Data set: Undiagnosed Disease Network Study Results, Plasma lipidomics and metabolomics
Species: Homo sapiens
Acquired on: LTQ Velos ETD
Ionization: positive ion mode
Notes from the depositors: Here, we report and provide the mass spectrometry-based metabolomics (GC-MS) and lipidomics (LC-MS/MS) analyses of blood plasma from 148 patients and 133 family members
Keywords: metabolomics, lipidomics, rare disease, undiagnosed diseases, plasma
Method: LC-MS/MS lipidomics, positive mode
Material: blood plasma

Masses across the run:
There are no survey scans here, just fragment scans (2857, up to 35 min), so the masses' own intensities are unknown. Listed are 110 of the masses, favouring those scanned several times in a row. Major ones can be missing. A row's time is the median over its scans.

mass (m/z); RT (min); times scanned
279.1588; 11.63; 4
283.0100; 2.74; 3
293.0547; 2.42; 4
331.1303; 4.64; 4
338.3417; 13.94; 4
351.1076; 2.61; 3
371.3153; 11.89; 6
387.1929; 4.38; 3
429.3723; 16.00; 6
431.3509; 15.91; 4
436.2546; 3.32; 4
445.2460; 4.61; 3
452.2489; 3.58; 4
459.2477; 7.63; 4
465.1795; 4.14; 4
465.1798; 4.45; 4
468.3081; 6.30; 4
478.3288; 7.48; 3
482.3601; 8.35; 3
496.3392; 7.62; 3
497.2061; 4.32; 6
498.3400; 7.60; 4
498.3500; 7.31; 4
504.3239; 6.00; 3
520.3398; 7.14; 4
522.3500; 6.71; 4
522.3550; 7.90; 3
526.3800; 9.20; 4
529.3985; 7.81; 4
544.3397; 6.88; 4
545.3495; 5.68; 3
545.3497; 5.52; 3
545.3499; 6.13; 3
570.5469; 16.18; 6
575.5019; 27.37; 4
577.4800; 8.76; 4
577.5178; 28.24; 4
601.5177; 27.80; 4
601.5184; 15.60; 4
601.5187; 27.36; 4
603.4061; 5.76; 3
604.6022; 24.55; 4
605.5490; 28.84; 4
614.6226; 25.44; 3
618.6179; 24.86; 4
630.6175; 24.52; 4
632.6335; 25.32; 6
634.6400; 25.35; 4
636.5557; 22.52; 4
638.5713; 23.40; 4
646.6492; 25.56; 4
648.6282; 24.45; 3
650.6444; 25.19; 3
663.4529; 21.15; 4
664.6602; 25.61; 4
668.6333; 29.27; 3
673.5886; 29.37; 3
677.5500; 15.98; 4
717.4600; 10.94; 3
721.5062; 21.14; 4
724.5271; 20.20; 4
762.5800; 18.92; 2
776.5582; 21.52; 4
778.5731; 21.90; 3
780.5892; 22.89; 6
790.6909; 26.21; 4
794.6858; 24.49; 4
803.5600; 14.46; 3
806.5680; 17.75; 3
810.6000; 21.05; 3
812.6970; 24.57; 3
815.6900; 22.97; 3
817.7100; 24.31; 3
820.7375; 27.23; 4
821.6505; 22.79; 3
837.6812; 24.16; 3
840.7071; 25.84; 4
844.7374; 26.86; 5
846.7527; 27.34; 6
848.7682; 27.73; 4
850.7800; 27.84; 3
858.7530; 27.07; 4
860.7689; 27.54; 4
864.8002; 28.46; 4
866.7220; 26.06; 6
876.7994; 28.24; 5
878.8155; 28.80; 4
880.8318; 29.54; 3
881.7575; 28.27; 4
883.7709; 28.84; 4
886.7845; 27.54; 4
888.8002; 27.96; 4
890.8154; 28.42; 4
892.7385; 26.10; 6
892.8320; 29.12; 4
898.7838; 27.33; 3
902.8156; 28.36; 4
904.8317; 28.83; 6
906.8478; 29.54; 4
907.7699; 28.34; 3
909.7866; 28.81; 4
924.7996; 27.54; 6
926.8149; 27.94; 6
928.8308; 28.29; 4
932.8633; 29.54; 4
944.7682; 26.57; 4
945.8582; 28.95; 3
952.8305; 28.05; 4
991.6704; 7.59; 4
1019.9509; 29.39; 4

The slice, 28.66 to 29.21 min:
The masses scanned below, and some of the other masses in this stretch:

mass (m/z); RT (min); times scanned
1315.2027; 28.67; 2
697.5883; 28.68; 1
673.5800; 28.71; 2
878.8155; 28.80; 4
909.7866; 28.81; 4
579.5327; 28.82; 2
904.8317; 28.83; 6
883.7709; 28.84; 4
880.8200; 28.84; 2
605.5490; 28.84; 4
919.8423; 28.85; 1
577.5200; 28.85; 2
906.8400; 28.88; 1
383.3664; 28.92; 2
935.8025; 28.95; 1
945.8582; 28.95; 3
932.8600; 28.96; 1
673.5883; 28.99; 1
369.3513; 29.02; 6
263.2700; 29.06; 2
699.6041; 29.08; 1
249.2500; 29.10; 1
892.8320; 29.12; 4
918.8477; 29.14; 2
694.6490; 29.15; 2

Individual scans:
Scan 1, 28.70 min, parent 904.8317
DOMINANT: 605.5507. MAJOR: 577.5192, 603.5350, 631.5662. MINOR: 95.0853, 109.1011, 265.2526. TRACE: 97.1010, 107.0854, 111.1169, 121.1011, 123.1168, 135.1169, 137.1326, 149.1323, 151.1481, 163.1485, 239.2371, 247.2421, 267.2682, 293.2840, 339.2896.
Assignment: Lipid: TG 54:2 (C57H106O6, [M+NH4]+). Sum composition; the individual chains are not resolved.
Peak formulas, by exact mass: 95.0853: C7H11+; 97.1010: C7H13+; 109.1011: C8H13+; 111.1169: C8H15+; 121.1011: C9H13+; 123.1168: C9H15+; 135.1169: C10H15+; 149.1323: C11H17+; 247.2421: C18H31+; 265.2526: C18H33O+; 293.2840: C20H37O+; 577.5192: C37H69O4+; 603.5350: C39H71O4+; 605.5507: C39H73O4+; 631.5662: C41H75O4+

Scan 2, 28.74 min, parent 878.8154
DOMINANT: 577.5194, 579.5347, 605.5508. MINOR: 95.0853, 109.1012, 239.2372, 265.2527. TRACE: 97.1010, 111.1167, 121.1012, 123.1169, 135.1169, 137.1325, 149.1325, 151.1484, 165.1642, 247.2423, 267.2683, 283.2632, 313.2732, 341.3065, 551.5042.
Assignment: Level 3: TG 52:1 | C55H104O6 | [M+NH4]+.
Peak formulas, by exact mass: 95.0853: C7H11+; 97.1010: C7H13+; 109.1012: C8H13+; 111.1167: C8H15+; 123.1169: C9H15+; 135.1169: C10H15+; 137.1325: C10H17+; 239.2372: C16H31O+; 247.2423: C18H31+; 265.2527: C18H33O+; 267.2683: C18H35O+; 551.5042: C35H67O4+; 577.5194: C37H69O4+; 579.5347: C37H71O4+; 605.5508: C39H73O4+

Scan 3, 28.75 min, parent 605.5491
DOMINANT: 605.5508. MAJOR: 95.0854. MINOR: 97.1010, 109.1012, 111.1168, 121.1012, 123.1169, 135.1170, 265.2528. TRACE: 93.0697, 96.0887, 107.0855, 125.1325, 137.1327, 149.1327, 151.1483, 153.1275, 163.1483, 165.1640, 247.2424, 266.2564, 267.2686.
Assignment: The ion is C39H73O4+. Likely class: Glycerolipids.
Peak formulas, by exact mass: 93.0697: C7H9+; 95.0854: C7H11+; 97.1010: C7H13+; 107.0855: C8H11+; 109.1012: C8H13+; 111.1168: C8H15+; 121.1012: C9H13+; 123.1169: C9H15+; 125.1325: C9H17+; 135.1170: C10H15+; 137.1327: C10H17+; 149.1327: C11H17+; 151.1483: C11H19+; 153.1275: C10H17O+; 163.1483: C12H19+; 165.1640: C12H21+; 247.2424: C18H31+; 265.2528: C18H33O+; 267.2686: C18H35O+; 605.5508: precursor

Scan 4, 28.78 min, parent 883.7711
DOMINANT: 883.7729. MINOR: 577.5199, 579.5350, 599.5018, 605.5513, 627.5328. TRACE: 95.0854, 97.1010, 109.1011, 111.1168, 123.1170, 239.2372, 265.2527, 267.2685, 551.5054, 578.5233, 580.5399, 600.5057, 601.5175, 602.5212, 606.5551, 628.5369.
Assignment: Comes out with scan 2, and together they fit one molecule, C55H104O6, as [M+NH4]+ there and [M+Na]+ here. So this ion is probably C55H104NaO6+.
Peak formulas, by exact mass: 95.0854: C7H11+; 97.1010: C7H13+; 109.1011: C8H13+; 111.1168: C8H15+; 123.1170: C9H15+; 239.2372: C16H31O+; 265.2527: C18H33O+; 267.2685: C18H35O+; 551.5054: C35H67O4+; 577.5199: C37H69O4+; 579.5350: C37H71O4+; 599.5018: C37H68NaO4+; 605.5513: C39H73O4+; 627.5328: C39H72NaO4+; 883.7729: precursor

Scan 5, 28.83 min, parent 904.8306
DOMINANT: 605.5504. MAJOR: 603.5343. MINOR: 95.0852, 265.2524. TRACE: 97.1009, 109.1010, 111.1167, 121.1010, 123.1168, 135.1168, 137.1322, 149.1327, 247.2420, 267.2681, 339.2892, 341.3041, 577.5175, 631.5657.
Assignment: triacylglycerol; TG 54:2; C57H106O6; [M+NH4]+.
Peak formulas, by exact mass: 95.0852: C7H11+; 97.1009: C7H13+; 109.1010: C8H13+; 121.1010: C9H13+; 135.1168: C10H15+; 247.2420: C18H31+; 265.2524: C18H33O+; 577.5175: C37H69O4+; 603.5343: C39H71O4+; 605.5504: C39H73O4+; 631.5657: C41H75O4+

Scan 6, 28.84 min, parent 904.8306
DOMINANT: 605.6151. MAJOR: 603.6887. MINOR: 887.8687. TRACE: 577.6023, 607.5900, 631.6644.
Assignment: Tentative composition C57H110NO6+. A better scan would help confirm this.

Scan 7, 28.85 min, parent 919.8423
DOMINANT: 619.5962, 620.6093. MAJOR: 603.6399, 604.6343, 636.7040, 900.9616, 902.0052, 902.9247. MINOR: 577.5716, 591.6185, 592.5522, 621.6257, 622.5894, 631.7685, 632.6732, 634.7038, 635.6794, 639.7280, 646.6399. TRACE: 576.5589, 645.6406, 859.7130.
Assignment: Tentative composition C57H111N2O6+. Another ion of the same compound would help confirm this.

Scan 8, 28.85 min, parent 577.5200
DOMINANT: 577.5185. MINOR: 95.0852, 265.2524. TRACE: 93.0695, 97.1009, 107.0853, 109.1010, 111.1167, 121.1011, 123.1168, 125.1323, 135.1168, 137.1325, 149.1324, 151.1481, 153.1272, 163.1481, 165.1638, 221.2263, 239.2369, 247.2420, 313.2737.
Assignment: The ion is C37H69O4+. Likely class: Glycerolipids.
Peak formulas, by exact mass: 93.0695: C7H9+; 95.0852: C7H11+; 97.1009: C7H13+; 107.0853: C8H11+; 109.1010: C8H13+; 111.1167: C8H15+; 121.1011: C9H13+; 123.1168: C9H15+; 125.1323: C9H17+; 135.1168: C10H15+; 137.1325: C10H17+; 149.1324: C11H17+; 151.1481: C11H19+; 153.1272: C10H17O+; 163.1481: C12H19+; 165.1638: C12H21+; 221.2263: C16H29+; 239.2369: C16H31O+; 247.2420: C18H31+; 265.2524: C18H33O+; 313.2737: C19H37O3+; 577.5185: precursor

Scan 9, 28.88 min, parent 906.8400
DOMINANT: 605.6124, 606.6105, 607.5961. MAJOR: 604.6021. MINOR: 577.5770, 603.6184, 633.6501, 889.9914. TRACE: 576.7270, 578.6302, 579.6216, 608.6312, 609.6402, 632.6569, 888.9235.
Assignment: Tentative composition C57H110NO6+. The selected precursor is its M+2 isotope peak.

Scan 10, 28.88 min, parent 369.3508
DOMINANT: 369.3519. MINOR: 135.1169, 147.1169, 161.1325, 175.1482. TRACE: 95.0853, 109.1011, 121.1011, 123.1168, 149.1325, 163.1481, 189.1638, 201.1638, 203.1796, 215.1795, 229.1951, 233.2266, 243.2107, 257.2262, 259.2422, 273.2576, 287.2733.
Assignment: The ion is C27H45+. Likely class: Steroids and steroid derivatives.
Peak formulas, by exact mass: 95.0853: C7H11+; 109.1011: C8H13+; 121.1011: C9H13+; 123.1168: C9H15+; 135.1169: C10H15+; 147.1169: C11H15+; 149.1325: C11H17+; 161.1325: C12H17+; 163.1481: C12H19+; 175.1482: C13H19+; 189.1638: C14H21+; 201.1638: C15H21+; 203.1796: C15H23+; 215.1795: C16H23+; 229.1951: C17H25+; 233.2266: C17H29+; 243.2107: C18H27+; 257.2262: C19H29+; 259.2422: C19H31+; 273.2576: C20H33+ (C7H12 lost); 287.2733: C21H35+ (C6H10 lost); 369.3519: precursor

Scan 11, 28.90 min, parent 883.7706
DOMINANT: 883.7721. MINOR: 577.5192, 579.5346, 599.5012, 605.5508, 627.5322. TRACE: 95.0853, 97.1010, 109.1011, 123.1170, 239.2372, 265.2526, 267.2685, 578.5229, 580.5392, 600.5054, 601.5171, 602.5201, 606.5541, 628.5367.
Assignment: Comes out with scan 2, and together they fit one molecule, C55H104O6, as [M+NH4]+ there and [M+Na]+ here. So this ion is probably C55H104NaO6+.
Peak formulas, by exact mass: 95.0853: C7H11+; 97.1010: C7H13+; 109.1011: C8H13+; 123.1170: C9H15+; 239.2372: C16H31O+; 265.2526: C18H33O+; 267.2685: C18H35O+; 577.5192: C37H69O4+; 599.5012: C37H68NaO4+; 605.5508: C39H73O4+; 627.5322: C39H72NaO4+; 883.7721: precursor

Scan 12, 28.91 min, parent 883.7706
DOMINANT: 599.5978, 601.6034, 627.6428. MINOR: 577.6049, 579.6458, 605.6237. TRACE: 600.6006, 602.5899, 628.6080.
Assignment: Comes out with scan 2, and together they fit one molecule, C55H104O6, as [M+NH4]+ there and [M+Na]+ here. That would make the ion C55H104NaO6+.
Peak formulas, by exact mass: 579.6458: C40H83O+; 599.5978: C38H79O4+; 605.6237: C41H81O2+

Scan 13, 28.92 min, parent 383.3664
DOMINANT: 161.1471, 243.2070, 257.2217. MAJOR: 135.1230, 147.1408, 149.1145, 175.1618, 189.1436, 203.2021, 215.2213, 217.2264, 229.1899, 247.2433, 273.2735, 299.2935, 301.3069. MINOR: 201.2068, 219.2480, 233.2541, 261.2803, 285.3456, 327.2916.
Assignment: The ion is C28H47+. A better scan would help confirm this. Much of the strong signal is not assigned to this ion.

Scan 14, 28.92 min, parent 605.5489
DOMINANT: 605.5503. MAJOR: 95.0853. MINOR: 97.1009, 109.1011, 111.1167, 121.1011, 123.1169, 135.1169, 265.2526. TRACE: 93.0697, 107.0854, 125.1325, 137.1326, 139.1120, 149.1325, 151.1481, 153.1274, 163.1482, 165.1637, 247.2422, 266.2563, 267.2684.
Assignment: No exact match. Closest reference: DG 34:1 ([M+H-H2O]+ 577.5190), shifted by +28.0313 (+C2H4). Ion formula C39H73O4+. The link is tentative.
Peak formulas, by exact mass: 93.0697: C7H9+; 95.0853: C7H11+; 97.1009: C7H13+; 107.0854: C8H11+; 109.1011: C8H13+; 111.1167: C8H15+; 121.1011: C9H13+; 123.1169: C9H15+; 125.1325: C9H17+; 135.1169: C10H15+; 137.1326: C10H17+; 139.1120: C9H15O+; 149.1325: C11H17+; 151.1481: C11H19+; 163.1482: C12H19+; 165.1637: C12H21+; 247.2422: C18H31+; 265.2526: C18H33O+; 267.2684: C18H35O+; 605.5503: precursor

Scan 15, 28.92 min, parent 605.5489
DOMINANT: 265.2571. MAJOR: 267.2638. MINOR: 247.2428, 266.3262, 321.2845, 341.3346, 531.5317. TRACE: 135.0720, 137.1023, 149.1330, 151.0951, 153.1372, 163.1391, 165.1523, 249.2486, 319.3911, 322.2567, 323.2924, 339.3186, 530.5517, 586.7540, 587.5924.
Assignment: The ion is C39H73O4+. A better scan would help confirm this.

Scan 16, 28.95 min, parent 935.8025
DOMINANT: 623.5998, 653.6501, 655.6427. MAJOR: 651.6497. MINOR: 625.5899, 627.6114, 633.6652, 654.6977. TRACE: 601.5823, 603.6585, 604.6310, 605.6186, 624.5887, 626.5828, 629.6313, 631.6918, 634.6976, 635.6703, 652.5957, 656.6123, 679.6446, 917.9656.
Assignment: The ion is C59H108NaO6+. A better scan would help confirm this.

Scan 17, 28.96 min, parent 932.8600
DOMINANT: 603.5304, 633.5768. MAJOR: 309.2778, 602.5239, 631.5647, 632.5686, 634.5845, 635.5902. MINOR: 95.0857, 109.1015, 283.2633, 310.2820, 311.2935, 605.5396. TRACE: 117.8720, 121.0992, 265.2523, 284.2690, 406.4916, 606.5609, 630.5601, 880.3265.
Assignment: The ion is C59H114NO6+. A better scan would help confirm this.

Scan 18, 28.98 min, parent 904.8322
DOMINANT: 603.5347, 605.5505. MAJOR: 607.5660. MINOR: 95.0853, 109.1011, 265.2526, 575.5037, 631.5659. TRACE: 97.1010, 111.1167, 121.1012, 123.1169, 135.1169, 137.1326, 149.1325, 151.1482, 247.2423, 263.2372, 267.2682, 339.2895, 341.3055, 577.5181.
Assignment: Lipid: TG 54:2 (C57H106O6, [M+NH4]+).
Peak formulas, by exact mass: 95.0853: C7H11+; 97.1010: C7H13+; 109.1011: C8H13+; 111.1167: C8H15+; 121.1012: C9H13+; 123.1169: C9H15+; 135.1169: C10H15+; 137.1326: C10H17+; 149.1325: C11H17+; 247.2423: C18H31+; 263.2372: C18H31O+; 265.2526: C18H33O+; 267.2682: C18H35O+; 339.2895: C21H39O3+; 341.3055: C21H41O3+; 575.5037: C37H67O4+; 603.5347: C39H71O4+; 605.5505: C39H73O4+; 607.5660: C39H75O4+; 631.5659: C41H75O4+

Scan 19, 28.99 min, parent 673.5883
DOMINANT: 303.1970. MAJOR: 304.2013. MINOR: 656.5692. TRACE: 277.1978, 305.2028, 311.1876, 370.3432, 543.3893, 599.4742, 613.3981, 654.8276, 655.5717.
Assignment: The ion is C45H78NaO2+. A better scan would help confirm this.

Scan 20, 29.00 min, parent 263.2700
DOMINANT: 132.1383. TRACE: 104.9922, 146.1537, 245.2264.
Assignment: Tentative composition C14H35N2O2+.
Peak formulas, by exact mass: 132.1383: C7H18NO+

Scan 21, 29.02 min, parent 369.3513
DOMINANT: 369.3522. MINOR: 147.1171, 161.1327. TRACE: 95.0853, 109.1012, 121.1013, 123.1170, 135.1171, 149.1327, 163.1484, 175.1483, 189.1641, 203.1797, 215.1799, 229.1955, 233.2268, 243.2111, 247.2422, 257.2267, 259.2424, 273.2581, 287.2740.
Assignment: The ion is C27H45+. Likely class: Steroids and steroid derivatives.
Peak formulas, by exact mass: 95.0853: C7H11+; 109.1012: C8H13+; 121.1013: C9H13+; 123.1170: C9H15+; 135.1171: C10H15+; 147.1171: C11H15+; 149.1327: C11H17+; 161.1327: C12H17+; 163.1484: C12H19+; 175.1483: C13H19+; 189.1641: C14H21+; 203.1797: C15H23+; 215.1799: C16H23+; 229.1955: C17H25+; 233.2268: C17H29+; 243.2111: C18H27+; 247.2422: C18H31+; 257.2267: C19H29+; 259.2424: C19H31+; 273.2581: C20H33+ (C7H12 lost); 287.2740: C21H35+ (C6H10 lost); 369.3522: precursor

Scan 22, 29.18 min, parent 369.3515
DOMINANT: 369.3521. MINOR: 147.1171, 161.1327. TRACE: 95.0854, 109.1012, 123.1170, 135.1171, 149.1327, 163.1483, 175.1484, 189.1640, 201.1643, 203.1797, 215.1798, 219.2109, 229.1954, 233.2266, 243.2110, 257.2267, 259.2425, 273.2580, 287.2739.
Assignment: The ion is C27H45+. Likely class: Steroids and steroid derivatives.
Peak formulas, by exact mass: 95.0854: C7H11+; 109.1012: C8H13+; 123.1170: C9H15+; 135.1171: C10H15+; 147.1171: C11H15+; 149.1327: C11H17+; 161.1327: C12H17+; 163.1483: C12H19+; 175.1484: C13H19+; 189.1640: C14H21+; 201.1643: C15H21+; 203.1797: C15H23+; 215.1798: C16H23+; 219.2109: C16H27+; 229.1954: C17H25+; 233.2266: C17H29+; 243.2110: C18H27+; 257.2267: C19H29+; 259.2425: C19H31+; 273.2580: C20H33+ (C7H12 lost); 287.2739: C21H35+ (C6H10 lost); 369.3521: precursor

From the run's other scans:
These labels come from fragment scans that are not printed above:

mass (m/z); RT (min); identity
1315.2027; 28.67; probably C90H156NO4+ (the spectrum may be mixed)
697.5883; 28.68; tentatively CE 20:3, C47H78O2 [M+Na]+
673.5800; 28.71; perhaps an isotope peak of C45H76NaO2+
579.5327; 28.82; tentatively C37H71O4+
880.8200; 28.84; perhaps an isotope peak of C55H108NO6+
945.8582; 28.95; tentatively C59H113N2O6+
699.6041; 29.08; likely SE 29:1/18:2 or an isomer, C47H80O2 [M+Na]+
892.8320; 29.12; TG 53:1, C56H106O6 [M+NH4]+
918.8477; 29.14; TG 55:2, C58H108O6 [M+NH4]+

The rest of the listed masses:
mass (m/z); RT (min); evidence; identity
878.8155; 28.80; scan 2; TG 52:1, C55H104O6 [M+NH4]+
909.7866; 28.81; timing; probably [M+Na]+ of the molecule that gives 904.8317 (TG 54:2)
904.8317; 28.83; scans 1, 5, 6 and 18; TG 54:2, C57H106O6 [M+NH4]+
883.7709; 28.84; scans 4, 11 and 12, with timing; probably [M+Na]+ of the molecule that gives 878.8155 (TG 52:1)
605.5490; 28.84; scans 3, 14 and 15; C39H73O4+
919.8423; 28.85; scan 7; tentatively C57H111N2O6+
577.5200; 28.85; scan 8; C37H69O4+
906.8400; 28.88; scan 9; perhaps an isotope peak of C57H110NO6+
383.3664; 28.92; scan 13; probably C28H47+ (the spectrum may be mixed)
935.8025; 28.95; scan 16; probably C59H108NaO6+
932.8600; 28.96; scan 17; probably C59H114NO6+
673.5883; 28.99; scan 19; probably C45H78NaO2+
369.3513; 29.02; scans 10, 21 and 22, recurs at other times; C27H45+ (perhaps background, or a peak's tail)
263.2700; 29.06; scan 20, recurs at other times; tentatively C14H35N2O2+ (perhaps background, or a peak's tail)
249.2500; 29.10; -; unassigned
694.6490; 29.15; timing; probably [M+NH4]+ of the molecule that gives 699.6041 (likely SE 29:1/18:2 or an isomer)

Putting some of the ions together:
- At 28.80 min, 2 masses probably come from one molecule, TG 52:1 (C55H104O6): 878.8155 [M+NH4]+ and 883.7709 [M+Na]+.
- At 28.83 min, 2 masses probably come from one molecule, TG 54:2 (C57H106O6): 904.8317 [M+NH4]+ and 909.7866 [M+Na]+.
- At 29.08 min, 2 masses probably come from one molecule, likely SE 29:1/18:2 or an isomer (C47H80O2): 699.6041 [M+Na]+ and 694.6490 [M+NH4]+.